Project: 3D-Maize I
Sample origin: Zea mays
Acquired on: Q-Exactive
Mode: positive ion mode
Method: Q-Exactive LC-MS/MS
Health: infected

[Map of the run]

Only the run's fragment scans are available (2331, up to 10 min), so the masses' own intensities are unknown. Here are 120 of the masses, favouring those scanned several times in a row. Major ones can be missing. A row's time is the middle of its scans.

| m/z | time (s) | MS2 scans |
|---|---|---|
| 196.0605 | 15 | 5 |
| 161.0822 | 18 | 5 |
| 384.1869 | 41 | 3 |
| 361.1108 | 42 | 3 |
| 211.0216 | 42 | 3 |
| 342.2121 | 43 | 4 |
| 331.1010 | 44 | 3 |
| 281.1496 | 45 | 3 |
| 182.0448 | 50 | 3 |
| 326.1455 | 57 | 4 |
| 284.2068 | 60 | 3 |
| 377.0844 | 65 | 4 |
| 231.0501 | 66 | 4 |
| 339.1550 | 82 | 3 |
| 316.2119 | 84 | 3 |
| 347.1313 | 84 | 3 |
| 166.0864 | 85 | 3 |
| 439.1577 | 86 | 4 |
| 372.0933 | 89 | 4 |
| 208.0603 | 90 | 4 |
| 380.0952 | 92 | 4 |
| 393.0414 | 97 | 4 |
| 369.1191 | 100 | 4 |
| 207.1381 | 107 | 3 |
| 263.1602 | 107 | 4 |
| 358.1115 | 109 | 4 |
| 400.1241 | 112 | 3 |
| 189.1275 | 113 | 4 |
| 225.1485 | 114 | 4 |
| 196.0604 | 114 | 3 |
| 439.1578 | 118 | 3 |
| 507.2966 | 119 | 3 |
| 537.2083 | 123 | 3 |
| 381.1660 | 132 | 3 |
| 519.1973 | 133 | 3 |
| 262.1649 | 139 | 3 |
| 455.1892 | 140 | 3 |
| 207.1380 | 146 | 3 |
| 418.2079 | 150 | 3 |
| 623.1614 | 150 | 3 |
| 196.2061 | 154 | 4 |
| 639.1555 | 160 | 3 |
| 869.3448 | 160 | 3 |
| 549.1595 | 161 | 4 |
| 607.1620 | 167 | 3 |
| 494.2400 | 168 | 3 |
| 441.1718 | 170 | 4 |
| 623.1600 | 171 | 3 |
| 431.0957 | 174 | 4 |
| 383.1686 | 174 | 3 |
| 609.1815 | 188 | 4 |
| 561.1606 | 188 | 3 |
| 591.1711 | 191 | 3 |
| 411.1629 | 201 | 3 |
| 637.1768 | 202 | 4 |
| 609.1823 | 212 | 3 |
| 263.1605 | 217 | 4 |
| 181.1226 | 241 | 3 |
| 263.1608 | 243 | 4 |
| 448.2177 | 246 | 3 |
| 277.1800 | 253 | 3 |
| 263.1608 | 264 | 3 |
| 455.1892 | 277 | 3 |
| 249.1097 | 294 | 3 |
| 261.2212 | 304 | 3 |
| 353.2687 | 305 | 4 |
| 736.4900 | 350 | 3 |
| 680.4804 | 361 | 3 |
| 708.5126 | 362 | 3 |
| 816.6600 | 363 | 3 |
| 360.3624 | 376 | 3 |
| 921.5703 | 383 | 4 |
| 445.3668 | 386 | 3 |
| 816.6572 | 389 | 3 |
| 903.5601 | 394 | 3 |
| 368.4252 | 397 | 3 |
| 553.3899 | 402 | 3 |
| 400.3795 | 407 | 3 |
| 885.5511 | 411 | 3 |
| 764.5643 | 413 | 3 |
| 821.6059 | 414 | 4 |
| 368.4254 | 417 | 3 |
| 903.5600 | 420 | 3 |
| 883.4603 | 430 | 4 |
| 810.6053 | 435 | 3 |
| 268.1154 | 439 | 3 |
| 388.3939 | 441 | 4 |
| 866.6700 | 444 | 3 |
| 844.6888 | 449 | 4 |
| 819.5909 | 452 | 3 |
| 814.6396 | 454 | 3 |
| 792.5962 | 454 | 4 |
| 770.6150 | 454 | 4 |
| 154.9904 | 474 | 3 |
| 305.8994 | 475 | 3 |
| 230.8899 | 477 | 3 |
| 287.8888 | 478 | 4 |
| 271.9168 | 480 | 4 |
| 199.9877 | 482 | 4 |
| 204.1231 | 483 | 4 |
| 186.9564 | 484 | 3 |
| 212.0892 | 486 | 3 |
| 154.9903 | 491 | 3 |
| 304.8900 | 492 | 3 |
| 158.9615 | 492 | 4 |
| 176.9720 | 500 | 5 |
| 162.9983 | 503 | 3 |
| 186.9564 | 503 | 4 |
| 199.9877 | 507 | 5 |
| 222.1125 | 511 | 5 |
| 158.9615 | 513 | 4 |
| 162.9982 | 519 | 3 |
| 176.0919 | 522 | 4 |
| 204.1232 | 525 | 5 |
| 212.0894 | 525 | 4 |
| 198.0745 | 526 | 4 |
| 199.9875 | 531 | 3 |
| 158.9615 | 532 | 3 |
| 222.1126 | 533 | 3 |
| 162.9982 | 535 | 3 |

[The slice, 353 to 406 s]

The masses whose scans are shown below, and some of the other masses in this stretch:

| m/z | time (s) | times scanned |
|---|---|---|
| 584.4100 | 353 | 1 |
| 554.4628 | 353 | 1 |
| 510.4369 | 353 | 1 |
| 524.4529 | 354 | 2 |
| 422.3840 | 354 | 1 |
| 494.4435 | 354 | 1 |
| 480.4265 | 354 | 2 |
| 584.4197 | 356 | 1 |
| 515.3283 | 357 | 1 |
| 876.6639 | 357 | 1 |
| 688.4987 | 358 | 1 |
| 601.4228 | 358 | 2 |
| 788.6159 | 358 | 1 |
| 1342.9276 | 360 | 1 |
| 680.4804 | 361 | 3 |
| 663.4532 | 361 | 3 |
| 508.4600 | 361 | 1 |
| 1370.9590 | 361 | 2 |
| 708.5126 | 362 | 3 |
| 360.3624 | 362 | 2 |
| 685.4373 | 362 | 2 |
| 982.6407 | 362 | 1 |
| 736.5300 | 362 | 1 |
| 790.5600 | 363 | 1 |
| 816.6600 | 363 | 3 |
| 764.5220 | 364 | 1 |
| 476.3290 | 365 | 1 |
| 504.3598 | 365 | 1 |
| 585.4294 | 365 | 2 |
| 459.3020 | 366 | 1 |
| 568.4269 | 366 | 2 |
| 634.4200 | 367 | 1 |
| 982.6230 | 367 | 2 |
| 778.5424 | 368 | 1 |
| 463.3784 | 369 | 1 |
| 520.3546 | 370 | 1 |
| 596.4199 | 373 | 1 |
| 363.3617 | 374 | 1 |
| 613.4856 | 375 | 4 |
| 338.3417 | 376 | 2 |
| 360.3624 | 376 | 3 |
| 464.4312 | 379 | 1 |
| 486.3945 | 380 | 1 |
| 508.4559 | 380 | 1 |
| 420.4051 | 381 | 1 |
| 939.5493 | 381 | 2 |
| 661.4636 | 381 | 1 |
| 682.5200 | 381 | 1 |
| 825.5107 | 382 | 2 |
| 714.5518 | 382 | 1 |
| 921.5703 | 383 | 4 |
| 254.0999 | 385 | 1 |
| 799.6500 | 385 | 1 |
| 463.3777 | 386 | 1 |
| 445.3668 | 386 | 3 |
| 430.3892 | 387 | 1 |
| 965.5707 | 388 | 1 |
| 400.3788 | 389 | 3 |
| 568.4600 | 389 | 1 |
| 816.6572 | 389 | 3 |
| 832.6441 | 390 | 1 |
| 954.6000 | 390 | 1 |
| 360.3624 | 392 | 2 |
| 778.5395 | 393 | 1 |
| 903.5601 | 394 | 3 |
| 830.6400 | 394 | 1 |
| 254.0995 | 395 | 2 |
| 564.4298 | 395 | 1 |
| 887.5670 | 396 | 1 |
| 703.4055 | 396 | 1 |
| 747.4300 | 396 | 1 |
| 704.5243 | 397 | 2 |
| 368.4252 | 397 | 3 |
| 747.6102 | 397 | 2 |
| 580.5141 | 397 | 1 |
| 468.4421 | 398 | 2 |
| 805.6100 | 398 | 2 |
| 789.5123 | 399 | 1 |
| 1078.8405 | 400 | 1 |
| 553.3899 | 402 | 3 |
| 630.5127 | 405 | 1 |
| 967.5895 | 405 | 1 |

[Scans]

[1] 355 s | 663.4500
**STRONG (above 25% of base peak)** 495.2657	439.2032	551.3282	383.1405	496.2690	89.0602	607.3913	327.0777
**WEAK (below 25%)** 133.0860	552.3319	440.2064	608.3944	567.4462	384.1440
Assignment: Level 3: C42H63O4P | [M+H]+ | Tris(2,4-di-tert-butylphenyl)phosphate or isomer | CC(C)(C)c1ccc(OP(=O)(Oc2ccc(C(C)(C)C)cc2C(C)(C)C)Oc2ccc(C(C)(C)C)cc2C(C)(C)C)c(C(C)(C)C)c1.
Assigned peaks: 607.3913 C38H56O4P+ (loss of C4H8); 551.3282 C34H48O4P+ (loss of C8H16); 495.2657 C30H40O4P+ (loss of C12H24); 439.2032 C26H32O4P+; 383.1405 C22H24O4P+; 327.0777 C18H16O4P+

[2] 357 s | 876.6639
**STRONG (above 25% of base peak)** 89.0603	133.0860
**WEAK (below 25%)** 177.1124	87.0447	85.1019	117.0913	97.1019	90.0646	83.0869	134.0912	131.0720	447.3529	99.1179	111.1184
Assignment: Likely formula C44H90O15 ([M+NH4]+, ion C44H94NO15+). Estimated probability 0.96. Likely class: Organooxygen compounds.
Assigned peaks: 177.1124 C8H17O4+; 133.0860 C6H13O3+; 117.0913 C6H13O2+; 97.1019 C7H13+; 89.0603 C4H9O2+; 87.0447 C4H7O2+; 85.1019 C6H13+
Chance of each structure for C44H90O15 [M+NH4]+: CCCCCCCCCCCCCCCCOCCOCCOCCOCCOCCOCCOCCOCCOCCOCCOCCOCCOCCOCCO (43%); not listed (57%)

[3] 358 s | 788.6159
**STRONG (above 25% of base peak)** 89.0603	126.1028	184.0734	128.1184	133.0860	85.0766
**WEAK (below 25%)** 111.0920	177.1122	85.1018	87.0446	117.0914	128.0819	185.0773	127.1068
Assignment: Level 3: PC 36:1 | C44H86NO8P | [M+H]+.
Assigned peaks: 184.0734 C5H15NO4P+; 117.0914 C6H13O2+; 87.0446 C4H7O2+; 85.1018 C6H13+

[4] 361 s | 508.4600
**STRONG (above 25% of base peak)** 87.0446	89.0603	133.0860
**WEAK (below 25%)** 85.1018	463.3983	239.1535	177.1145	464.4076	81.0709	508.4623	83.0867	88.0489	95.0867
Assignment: Small ions: 89.0603 C4H9O2+, 87.0446 C4H7O2+, 85.1018 C6H13+.

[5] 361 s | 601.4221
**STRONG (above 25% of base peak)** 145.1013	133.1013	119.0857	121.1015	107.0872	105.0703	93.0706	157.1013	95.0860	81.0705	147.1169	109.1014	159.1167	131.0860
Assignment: Ion formula C40H57O4+; adduct and structure open. Estimated probability 1.00.
Assigned peaks: 159.1167 C12H15+; 157.1013 C12H13+; 147.1169 C11H15+; 145.1013 C11H13+; 133.1013 C10H13+; 131.0860 C10H11+; 121.1015 C9H13+; 119.0857 C9H11+; 109.1014 C8H13+; 105.0703 C8H9+; 95.0860 C7H11+; 93.0706 C7H9+; 81.0705 C6H9+

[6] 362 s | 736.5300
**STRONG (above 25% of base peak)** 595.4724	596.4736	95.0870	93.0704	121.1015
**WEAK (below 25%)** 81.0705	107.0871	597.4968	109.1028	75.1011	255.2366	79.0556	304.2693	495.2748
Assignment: Small ions: 121.1015 C9H13+, 93.0704 C7H9+, 81.0705 C6H9+.

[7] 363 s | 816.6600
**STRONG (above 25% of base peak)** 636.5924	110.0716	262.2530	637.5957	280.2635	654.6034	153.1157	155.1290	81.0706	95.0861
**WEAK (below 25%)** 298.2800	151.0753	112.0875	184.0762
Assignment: Likely formula C46H89NO10 ([M+H]+, ion C46H90NO10+). Estimated probability 0.79.
Assigned peaks: 654.6034 C40H80NO5+ (loss of C6H10O5); 637.5957 C44H77O2+; 636.5924 C40H78NO4+ (loss of C6H12O6); 280.2635 C18H34NO+; 262.2530 C18H32N+; 184.0762 C12H10NO+; 151.0753 C9H11O2+; 95.0861 C7H11+; 81.0706 C6H9+

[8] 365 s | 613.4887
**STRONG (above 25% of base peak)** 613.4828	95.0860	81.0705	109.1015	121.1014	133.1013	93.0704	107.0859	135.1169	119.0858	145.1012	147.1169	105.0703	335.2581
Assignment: Small ions: 147.1169 C11H15+, 145.1012 C11H13+, 135.1169 C10H15+, 133.1013 C10H13+, 121.1014 C9H13+, 119.0858 C9H11+, 109.1015 C8H13+, 107.0859 C8H11+, 105.0703 C8H9+, 95.0860 C7H11+, 93.0704 C7H9+, 81.0705 C6H9+.

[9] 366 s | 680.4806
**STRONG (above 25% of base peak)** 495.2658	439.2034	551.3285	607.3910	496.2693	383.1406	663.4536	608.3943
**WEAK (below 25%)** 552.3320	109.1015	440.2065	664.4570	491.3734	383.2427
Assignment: Appears at about the same time as scan 1, and the two masses fit one molecule, C42H63O4P, as [M+H]+ there and [M+NH4]+ here. [M+NH4]+ of C42H63O4P, probably Tris(2,4-di-tert-butylphenyl)phosphate, CC(C)(C)c1ccc(OP(=O)(Oc2ccc(C(C)(C)C)cc2C(C)(C)C)Oc2ccc(C(C)(C)C)cc2C(C)(C)C)c(C(C)(C)C)c1. Estimated probability 0.83. Likely class: Organic phosphoric acids and derivatives.
Assigned peaks: 663.4536 C42H64O4P+ (loss of NH3); 607.3910 C38H56O4P+ (loss of C4H11N); 551.3285 C34H48O4P+ (loss of C8H19N); 495.2658 C30H40O4P+ (loss of C12H27N); 439.2034 C26H32O4P+; 383.1406 C22H24O4P+; 109.1015 C8H13+
Chance of each structure for C42H63O4P [M+NH4]+: Tris(2,4-di-tert-butylphenyl)phosphate, CC(C)(C)c1ccc(OP(=O)(Oc2ccc(C(C)(C)C)cc2C(C)(C)C)Oc2ccc(C(C)(C)C)cc2C(C)(C)C)c(C(C)(C)C)c1 (83%); not listed (17%)

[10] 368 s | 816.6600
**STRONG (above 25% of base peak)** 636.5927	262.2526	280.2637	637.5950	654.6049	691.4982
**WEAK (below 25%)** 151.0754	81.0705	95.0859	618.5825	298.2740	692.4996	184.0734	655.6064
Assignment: A weak lead: HexCer 40:1;O4, C46H89NO10, [M+H]+. Estimated probability 0.65.
Assigned peaks: 655.6064 C44H79O3+; 654.6049 C40H80NO5+ (loss of C6H10O5); 636.5927 C40H78NO4+ (loss of C6H12O6); 618.5825 C40H76NO3+ (loss of C6H14O7); 298.2740 C18H36NO2+; 280.2637 C18H34NO+; 262.2526 C18H32N+; 151.0754 C9H11O2+; 95.0859 C7H11+; 81.0705 C6H9+

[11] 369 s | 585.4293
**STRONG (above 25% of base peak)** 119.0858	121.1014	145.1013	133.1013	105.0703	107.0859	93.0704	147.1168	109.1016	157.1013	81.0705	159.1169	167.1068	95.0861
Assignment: C40H56O3, [M+H]+: Antheraxanthin or an isomer (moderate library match). C(=CC=C(C)C=CC1=C(C)CC(O)CC1(C)C)C(C)=CC=CC=C(C)C=CC=C(C)C=CC12OC1(C)CC(O)CC2(C)C. (Prenol lipids).
Assigned peaks: 159.1169 C12H15+; 157.1013 C12H13+; 147.1168 C11H15+; 145.1013 C11H13+; 133.1013 C10H13+; 121.1014 C9H13+; 119.0858 C9H11+; 109.1016 C8H13+; 107.0859 C8H11+; 105.0703 C8H9+; 95.0861 C7H11+; 93.0704 C7H9+

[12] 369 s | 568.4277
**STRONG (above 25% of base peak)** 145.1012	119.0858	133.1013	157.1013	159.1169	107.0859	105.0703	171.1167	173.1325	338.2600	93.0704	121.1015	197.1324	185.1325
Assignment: Small ions: 173.1325 C13H17+, 171.1167 C13H15+, 159.1169 C12H15+, 157.1013 C12H13+, 145.1012 C11H13+, 133.1013 C10H13+, 121.1015 C9H13+, 119.0858 C9H11+, 107.0859 C8H11+, 105.0703 C8H9+, 93.0704 C7H9+. Formula candidates: C36H59NO2P+ 0.14.

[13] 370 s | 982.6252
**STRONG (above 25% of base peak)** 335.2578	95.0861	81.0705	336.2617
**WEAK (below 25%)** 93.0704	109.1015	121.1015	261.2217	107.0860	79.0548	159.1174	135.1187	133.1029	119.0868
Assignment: Small ions: 159.1174 C12H15+, 121.1015 C9H13+, 109.1015 C8H13+, 107.0860 C8H11+, 95.0861 C7H11+, 93.0704 C7H9+, 81.0705 C6H9+, 79.0548 C6H7+.

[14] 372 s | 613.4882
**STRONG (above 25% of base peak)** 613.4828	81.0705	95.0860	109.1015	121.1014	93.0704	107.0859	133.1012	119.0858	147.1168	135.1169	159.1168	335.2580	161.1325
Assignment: Small ions: 161.1325 C12H17+, 159.1168 C12H15+, 147.1168 C11H15+, 135.1169 C10H15+, 133.1012 C10H13+, 121.1014 C9H13+, 119.0858 C9H11+, 109.1015 C8H13+, 107.0859 C8H11+, 95.0860 C7H11+, 93.0704 C7H9+, 81.0705 C6H9+.

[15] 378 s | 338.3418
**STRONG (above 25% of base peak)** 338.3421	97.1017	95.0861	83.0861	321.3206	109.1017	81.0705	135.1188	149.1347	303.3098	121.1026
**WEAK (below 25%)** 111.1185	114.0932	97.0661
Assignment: A weak lead: FA 22:1 amide, C22H43NO, [M+H]+. This scan alone may not settle the call. Estimated probability 0.51.
Assigned peaks: 338.3421 C22H44NO+ (precursor); 109.1017 C8H13+; 97.1017 C7H13+; 95.0861 C7H11+; 83.0861 C6H11+; 81.0705 C6H9+

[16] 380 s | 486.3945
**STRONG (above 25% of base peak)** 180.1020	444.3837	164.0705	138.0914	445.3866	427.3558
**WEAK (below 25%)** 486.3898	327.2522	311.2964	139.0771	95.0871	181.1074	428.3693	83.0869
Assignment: Ion formula C31H52NO3+; adduct and structure open. Estimated probability 0.98.
Assigned peaks: 486.3898 C31H52NO3+ (precursor); 444.3837 C29H50NO2+ (loss of C2H2O); 427.3558 C29H47O2+ (loss of C2H5NO); 311.2964 C20H39O2+ (loss of C11H13NO); 180.1020 C10H14NO2+; 164.0705 C9H10NO2+; 138.0914 C8H12NO+

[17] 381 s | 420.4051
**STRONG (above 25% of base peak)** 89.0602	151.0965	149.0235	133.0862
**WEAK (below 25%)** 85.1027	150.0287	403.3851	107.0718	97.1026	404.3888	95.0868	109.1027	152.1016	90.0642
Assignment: Likely formula C24H50O4 ([M+NH4]+, ion C24H54NO4+). Estimated probability 0.97.
Assigned peaks: 151.0965 C6H15O4+
Chance of each structure for C24H50O4 [M+NH4]+: 2-[2-(2-octadecoxyethoxy)ethoxy]ethanol, CCCCCCCCCCCCCCCCCCOCCOCCOCCO (43%); CC(C)CCCCCCCCCCCCCCCOCCOCCOCCO (in silico) (8%); not listed (49%)

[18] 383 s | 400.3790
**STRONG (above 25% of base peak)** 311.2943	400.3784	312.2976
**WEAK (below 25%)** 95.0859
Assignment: Tentatively 2-hydroxyethyl-dimethyl-(2-octadecanoyloxyethyl)azanium, CCCCCCCCCCCCCCCCCC(=O)OCC[N+](C)(C)CCO or a related isomer (C24H50NO3, [M]+). Estimated probability 0.59.
Assigned peaks: 400.3784 C24H50NO3+ (precursor); 311.2943 C20H39O2+ (loss of C4H11NO)

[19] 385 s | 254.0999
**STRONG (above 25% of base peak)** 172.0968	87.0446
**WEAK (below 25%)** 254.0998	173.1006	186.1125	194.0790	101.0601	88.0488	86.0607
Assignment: Tentatively 2-[acetyl(2-acetyloxyethyl)amino]ethyl acetate, CC(=O)OCCN(CCOC(C)=O)C(C)=O (C10H17NO5, [M+Na]+). Estimated probability 0.65. Likely class: Carboxylic acids and derivatives.
Assigned peaks: 254.0998 C10H17NNaO5+ (precursor); 194.0790 C8H13NNaO3+ (loss of C2H4O2); 186.1125 C9H16NO3+ (loss of CHNaO2); 172.0968 C8H14NO3+ (loss of C2H3NaO2); 101.0601 C5H9O2+ (loss of C5H8NNaO3); 87.0446 C4H7O2+ (loss of C6H10NNaO3)
Chance of each structure for C10H17NO5 [M+Na]+: 2-[acetyl(2-acetyloxyethyl)amino]ethyl acetate, CC(=O)OCCN(CCOC(C)=O)C(C)=O (65%); not listed (35%)

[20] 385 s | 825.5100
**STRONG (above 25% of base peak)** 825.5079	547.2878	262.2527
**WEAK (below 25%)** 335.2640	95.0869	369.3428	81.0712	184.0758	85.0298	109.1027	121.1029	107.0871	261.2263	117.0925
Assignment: Not annotated.

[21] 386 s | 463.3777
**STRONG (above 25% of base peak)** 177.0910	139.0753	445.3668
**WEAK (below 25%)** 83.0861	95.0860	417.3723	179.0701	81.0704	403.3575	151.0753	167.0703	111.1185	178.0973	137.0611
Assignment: Ion formula C29H51O4+; adduct and structure open. Estimated probability 0.99.
Assigned peaks: 445.3668 C29H49O3+ (loss of H2O); 417.3723 C28H49O2+ (loss of CH2O2); 403.3575 C27H47O2+ (loss of C2H4O2); 179.0701 C10H11O3+; 177.0910 C11H13O2+; 167.0703 C9H11O3+; 151.0753 C9H11O2+; 139.0753 C8H11O2+; 95.0860 C7H11+; 83.0861 C6H11+; 81.0704 C6H9+

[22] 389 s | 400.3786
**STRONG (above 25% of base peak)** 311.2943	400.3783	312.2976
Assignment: Tentatively 2-hydroxyethyl-dimethyl-(2-octadecanoyloxyethyl)azanium, CCCCCCCCCCCCCCCCCC(=O)OCC[N+](C)(C)CCO or a related isomer (C24H50NO3, [M]+). Estimated probability 0.59.
Assigned peaks: 400.3783 C24H50NO3+ (precursor); 311.2943 C20H39O2+ (loss of C4H11NO)

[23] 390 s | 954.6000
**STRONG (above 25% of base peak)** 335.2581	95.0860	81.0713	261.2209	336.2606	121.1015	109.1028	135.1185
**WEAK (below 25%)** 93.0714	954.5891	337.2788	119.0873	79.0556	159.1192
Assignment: Small ions: 121.1015 C9H13+, 95.0860 C7H11+.

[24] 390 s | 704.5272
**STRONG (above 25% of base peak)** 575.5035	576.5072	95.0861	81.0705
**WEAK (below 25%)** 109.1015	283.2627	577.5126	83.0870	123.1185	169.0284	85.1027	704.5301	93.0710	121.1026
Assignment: Likely formula C38H71O8P ([M+NH4]+, ion C38H75NO8P+). Estimated probability 0.95. Likely class: Glycerophospholipids.
Assigned peaks: 704.5301 C38H75NO8P+ (precursor); 575.5035 C37H67O4+; 283.2627 C18H35O2+; 109.1015 C8H13+; 95.0861 C7H11+; 93.0710 C7H9+; 81.0705 C6H9+

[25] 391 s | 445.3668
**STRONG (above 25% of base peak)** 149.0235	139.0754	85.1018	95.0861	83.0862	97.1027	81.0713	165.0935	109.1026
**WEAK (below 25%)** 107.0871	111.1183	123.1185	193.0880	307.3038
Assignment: Ion formula C29H49O3+; adduct and structure open. Estimated probability 0.95. Likely class: Prenol lipids. This scan alone may not settle the call.
Assigned peaks: 149.0235 C8H5O3+; 139.0754 C8H11O2+; 95.0861 C7H11+; 85.1018 C6H13+; 83.0862 C6H11+

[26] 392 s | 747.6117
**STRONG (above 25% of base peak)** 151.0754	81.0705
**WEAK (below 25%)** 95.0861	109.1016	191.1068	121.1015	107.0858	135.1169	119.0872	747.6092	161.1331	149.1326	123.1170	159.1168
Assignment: Small ions: 161.1331 C12H17+, 159.1168 C12H15+, 149.1326 C11H17+, 135.1169 C10H15+, 123.1170 C9H15+, 121.1015 C9H13+, 109.1016 C8H13+, 107.0858 C8H11+, 95.0861 C7H11+, 81.0705 C6H9+.

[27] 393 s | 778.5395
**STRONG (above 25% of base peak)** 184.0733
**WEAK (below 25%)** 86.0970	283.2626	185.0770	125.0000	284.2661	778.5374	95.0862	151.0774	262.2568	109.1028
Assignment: PC 36:6, C44H76NO8P, [M+H]+; phosphatidylcholine by its class-specific fragments. Only the total of carbons and double bonds is known.
Assigned peaks: 778.5374 C44H77NO8P+ (precursor); 283.2626 C18H35O2+; 184.0733 C5H15NO4P+; 125.0000 C2H6O4P+; 86.0970 C5H12N+

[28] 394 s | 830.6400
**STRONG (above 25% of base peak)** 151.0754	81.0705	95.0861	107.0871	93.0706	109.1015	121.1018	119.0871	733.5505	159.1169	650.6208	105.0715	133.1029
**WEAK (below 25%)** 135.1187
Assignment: Small ions: 159.1169 C12H15+, 121.1018 C9H13+, 109.1015 C8H13+, 95.0861 C7H11+, 93.0706 C7H9+, 81.0705 C6H9+.

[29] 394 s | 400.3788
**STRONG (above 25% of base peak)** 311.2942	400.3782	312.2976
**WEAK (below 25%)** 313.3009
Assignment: Tentatively 2-hydroxyethyl-dimethyl-(2-octadecanoyloxyethyl)azanium, CCCCCCCCCCCCCCCCCC(=O)OCC[N+](C)(C)CCO or a related isomer (C24H50NO3, [M]+). Estimated probability 0.59.
Assigned peaks: 400.3782 C24H50NO3+ (precursor); 311.2942 C20H39O2+ (loss of C4H11NO)

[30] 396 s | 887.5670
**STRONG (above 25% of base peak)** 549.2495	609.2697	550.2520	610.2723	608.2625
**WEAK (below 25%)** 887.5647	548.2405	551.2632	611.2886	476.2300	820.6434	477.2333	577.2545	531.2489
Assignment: Likely formula C55H74N4O6 ([M+H]+, ion C55H75N4O6+). Estimated probability 0.93. Likely class: Tetrapyrroles and derivatives.
Assigned peaks: 887.5647 C55H75N4O6+ (precursor); 611.2886 C35H39N4O6+; 609.2697 C35H37N4O6+; 608.2625 C35H36N4O6+•; 549.2495 C33H33N4O4+; 548.2405 C33H32N4O4+•
Chance of each structure for C55H74N4O6 [M+H]+: Bacteriochlorophyll B, CC=C1c2cc3[nH]c4c(c3C)C(=O)C(C(=O)OC)c4c3nc(cc4[nH]c(cc(n2)C1C)c(C(C)=O)c4C)C(C)C3CCC(=O)OCC=C(C)CCCC(C)CCCC(C)CCCC(C)C (19%); C=Cc1c2[nH]c(c1C)C=C1NC(=C3c4[nH]c(c(C)c4C(=O)C3C(=O)OC)C=c3[nH]c(c(C=O)c3CC)=C2)C(CCC(=O)OCC=C(C)CCCC(C)CCCC(C)CCCC(C)C)C1C (6%); C=CC1=C(C)C2=NC1=CC1=NC(=CC3=C(C)C4=C(O)C(C(=O)OC)C(=C5NC(=C2)C(C)C5CCC(=O)OCC=C(C)CCCC(C)CCCC(C)CCCC(C)C)C4=N3)C(CC)=C1OC (4%); not listed (71%)

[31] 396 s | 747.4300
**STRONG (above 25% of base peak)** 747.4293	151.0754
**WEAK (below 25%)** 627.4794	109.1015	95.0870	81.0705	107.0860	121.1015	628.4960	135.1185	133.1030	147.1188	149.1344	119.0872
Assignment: Ion formula probably C41H63O12+. Estimated probability 0.82.
Assigned peaks: 747.4293 C41H63O12+ (precursor); 151.0754 C9H11O2+; 121.1015 C9H13+; 109.1015 C8H13+; 107.0860 C8H11+; 81.0705 C6H9+

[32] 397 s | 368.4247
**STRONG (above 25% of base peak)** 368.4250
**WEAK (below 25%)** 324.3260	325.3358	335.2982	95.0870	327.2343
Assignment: Ion formula probably C25H54N+. This scan alone may not settle the call.

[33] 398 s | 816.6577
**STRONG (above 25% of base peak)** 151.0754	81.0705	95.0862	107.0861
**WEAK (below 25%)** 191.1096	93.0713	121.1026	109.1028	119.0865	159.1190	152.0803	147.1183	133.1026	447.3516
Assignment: Ion formula probably C46H90NO10+. This scan alone may not settle the call. Estimated probability 0.83.
Assigned peaks: 151.0754 C9H11O2+; 119.0865 C9H11+; 107.0861 C8H11+; 95.0862 C7H11+; 81.0705 C6H9+

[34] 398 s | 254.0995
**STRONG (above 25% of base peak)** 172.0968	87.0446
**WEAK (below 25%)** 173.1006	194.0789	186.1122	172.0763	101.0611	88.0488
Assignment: Tentatively 2-[acetyl(2-acetyloxyethyl)amino]ethyl acetate, CC(=O)OCCN(CCOC(C)=O)C(C)=O (C10H17NO5, [M+Na]+). Estimated probability 0.65. Likely class: Carboxylic acids and derivatives.
Assigned peaks: 194.0789 C8H13NNaO3+ (loss of C2H4O2); 186.1122 C9H16NO3+ (loss of CHNaO2); 172.0968 C8H14NO3+ (loss of C2H3NaO2); 87.0446 C4H7O2+ (loss of C6H10NNaO3)
Chance of each structure for C10H17NO5 [M+Na]+: 2-[acetyl(2-acetyloxyethyl)amino]ethyl acetate, CC(=O)OCCN(CCOC(C)=O)C(C)=O (65%); not listed (35%)

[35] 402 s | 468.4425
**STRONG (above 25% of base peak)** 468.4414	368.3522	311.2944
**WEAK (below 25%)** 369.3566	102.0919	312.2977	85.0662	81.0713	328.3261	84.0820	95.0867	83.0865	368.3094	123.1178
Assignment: Small ions: 102.0919 C5H12NO+, 83.0865 C6H11+.

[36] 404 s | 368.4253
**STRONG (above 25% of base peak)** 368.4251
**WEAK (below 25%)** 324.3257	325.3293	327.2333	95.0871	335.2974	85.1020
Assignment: Ion formula probably C25H54N+. This scan alone may not settle the call.

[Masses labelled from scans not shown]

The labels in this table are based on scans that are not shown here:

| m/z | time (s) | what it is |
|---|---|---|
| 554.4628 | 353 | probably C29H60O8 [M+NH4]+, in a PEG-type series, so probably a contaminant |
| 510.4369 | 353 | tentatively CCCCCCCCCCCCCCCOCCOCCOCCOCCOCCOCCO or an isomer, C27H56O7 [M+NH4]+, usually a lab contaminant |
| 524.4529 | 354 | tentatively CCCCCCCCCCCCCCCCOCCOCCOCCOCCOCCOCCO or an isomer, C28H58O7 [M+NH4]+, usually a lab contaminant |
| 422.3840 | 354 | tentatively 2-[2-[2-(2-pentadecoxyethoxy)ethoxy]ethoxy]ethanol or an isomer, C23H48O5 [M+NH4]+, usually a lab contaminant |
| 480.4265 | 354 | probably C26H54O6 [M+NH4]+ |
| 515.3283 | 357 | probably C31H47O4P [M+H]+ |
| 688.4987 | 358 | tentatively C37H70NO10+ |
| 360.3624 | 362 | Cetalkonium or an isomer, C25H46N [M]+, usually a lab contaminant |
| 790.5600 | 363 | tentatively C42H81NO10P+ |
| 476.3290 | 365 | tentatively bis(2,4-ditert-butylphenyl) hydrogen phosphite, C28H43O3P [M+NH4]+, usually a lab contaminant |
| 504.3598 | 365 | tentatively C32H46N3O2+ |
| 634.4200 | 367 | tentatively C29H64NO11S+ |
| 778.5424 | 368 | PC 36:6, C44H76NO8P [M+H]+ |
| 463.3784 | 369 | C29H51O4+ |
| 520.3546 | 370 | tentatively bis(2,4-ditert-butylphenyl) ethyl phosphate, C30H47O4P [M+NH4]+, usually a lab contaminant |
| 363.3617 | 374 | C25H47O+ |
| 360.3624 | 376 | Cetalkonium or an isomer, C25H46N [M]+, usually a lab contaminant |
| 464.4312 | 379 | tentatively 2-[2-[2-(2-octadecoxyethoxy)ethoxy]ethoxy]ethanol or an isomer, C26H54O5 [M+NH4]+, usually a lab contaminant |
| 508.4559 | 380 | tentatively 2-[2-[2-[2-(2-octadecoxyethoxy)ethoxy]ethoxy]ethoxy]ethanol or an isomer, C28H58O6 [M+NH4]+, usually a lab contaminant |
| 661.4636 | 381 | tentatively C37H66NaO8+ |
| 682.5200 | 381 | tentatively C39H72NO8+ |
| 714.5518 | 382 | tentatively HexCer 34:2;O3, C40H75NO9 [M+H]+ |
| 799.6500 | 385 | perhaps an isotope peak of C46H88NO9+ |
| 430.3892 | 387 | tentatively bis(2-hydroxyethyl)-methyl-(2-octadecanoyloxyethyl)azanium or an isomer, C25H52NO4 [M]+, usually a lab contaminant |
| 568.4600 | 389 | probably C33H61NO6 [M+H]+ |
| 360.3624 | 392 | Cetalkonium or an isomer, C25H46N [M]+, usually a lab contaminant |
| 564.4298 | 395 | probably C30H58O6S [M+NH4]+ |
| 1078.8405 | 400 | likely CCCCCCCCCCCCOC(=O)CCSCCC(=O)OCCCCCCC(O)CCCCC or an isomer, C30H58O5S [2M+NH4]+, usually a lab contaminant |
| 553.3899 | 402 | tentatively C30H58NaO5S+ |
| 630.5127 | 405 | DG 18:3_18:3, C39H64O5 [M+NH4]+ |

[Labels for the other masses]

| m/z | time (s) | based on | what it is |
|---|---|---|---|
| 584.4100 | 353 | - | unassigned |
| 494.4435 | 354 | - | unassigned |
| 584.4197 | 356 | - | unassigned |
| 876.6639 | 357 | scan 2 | probably C44H90O15 [M+NH4]+ |
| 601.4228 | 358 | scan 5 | C40H57O4+ |
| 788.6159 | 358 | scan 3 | PC 36:1, C44H86NO8P [M+H]+ |
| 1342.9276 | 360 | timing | probably [2M+NH4]+ of the molecule that gives 680.4804 (likely Tris(2,4-di-tert-butylphenyl)phosphate), usually a lab contaminant |
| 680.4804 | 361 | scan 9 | likely Tris(2,4-di-tert-butylphenyl)phosphate, C42H63O4P [M+NH4]+, usually a lab contaminant |
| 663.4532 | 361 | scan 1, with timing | probably [M+H]+ of the molecule that gives 680.4804 (likely Tris(2,4-di-tert-butylphenyl)phosphate), usually a lab contaminant |
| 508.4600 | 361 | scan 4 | unassigned |
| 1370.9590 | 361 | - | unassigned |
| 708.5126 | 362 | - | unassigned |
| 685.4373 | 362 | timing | probably [M+Na]+ of the molecule that gives 680.4804 (likely Tris(2,4-di-tert-butylphenyl)phosphate), usually a lab contaminant |
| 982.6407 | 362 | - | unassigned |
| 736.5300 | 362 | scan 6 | unassigned |
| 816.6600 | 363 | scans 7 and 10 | tentatively HexCer 40:1;O4, C46H89NO10 [M+H]+ |
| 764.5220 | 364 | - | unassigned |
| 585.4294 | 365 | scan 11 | tentatively Antheraxanthin or an isomer, C40H56O3 [M+H]+ |
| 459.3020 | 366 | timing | probably [M+H]+ of the molecule that gives 476.3290 (C28H43O3P), usually a lab contaminant |
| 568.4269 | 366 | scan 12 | unassigned |
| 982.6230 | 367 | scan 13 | unassigned |
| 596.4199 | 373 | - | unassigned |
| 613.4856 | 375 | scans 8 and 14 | unassigned |
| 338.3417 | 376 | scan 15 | tentatively FA 22:1 amide, C22H43NO [M+H]+, usually a lab contaminant |
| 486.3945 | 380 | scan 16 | C31H52NO3+ |
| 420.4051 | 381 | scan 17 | probably C24H50O4 [M+NH4]+ |
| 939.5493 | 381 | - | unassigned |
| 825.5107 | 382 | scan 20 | unassigned |
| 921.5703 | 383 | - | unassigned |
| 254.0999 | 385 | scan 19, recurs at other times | tentatively 2-[acetyl(2-acetyloxyethyl)amino]ethyl acetate, C10H17NO5 [M+Na]+, usually a lab contaminant (perhaps background, or a peak's tail) |
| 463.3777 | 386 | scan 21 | C29H51O4+ |
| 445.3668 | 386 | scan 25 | probably C29H49O3+ |
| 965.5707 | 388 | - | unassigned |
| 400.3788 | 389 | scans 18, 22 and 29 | tentatively 2-hydroxyethyl-dimethyl-(2-octadecanoyloxyethyl)azanium or an isomer, C24H50NO3 [M]+, usually a lab contaminant |
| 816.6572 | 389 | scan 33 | tentatively C46H90NO10+ |
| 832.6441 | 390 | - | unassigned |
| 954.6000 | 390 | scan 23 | unassigned |
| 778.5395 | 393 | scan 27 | PC 36:6, C44H76NO8P [M+H]+ |
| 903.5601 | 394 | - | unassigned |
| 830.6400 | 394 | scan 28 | unassigned |
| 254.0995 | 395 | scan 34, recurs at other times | tentatively 2-[acetyl(2-acetyloxyethyl)amino]ethyl acetate, C10H17NO5 [M+Na]+, usually a lab contaminant (perhaps background, or a peak's tail) |
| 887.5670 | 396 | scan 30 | probably C55H74N4O6 [M+H]+ |
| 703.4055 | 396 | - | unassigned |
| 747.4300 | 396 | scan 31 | tentatively C41H63O12+ |
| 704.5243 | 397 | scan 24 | probably C38H71O8P [M+NH4]+ |
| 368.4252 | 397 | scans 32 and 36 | tentatively C25H54N+ |
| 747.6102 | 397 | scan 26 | unassigned |
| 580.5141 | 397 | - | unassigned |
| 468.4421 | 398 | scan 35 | unassigned |
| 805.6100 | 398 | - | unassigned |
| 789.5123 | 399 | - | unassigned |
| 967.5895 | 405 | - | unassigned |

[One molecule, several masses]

- At 361 s, 4 masses probably come from one molecule, likely Tris(2,4-di-tert-butylphenyl)phosphate (C42H63O4P), usually a lab contaminant: 680.4804 [M+NH4]+, 663.4532 [M+H]+, 685.4373 [M+Na]+ and 1342.9276 [2M+NH4]+.
- At 365 s, 2 masses probably come from one molecule, tentatively bis(2,4-ditert-butylphenyl) hydrogen phosphite (C28H43O3P), usually a lab contaminant: 476.3290 [M+NH4]+ and 459.3020 [M+H]+.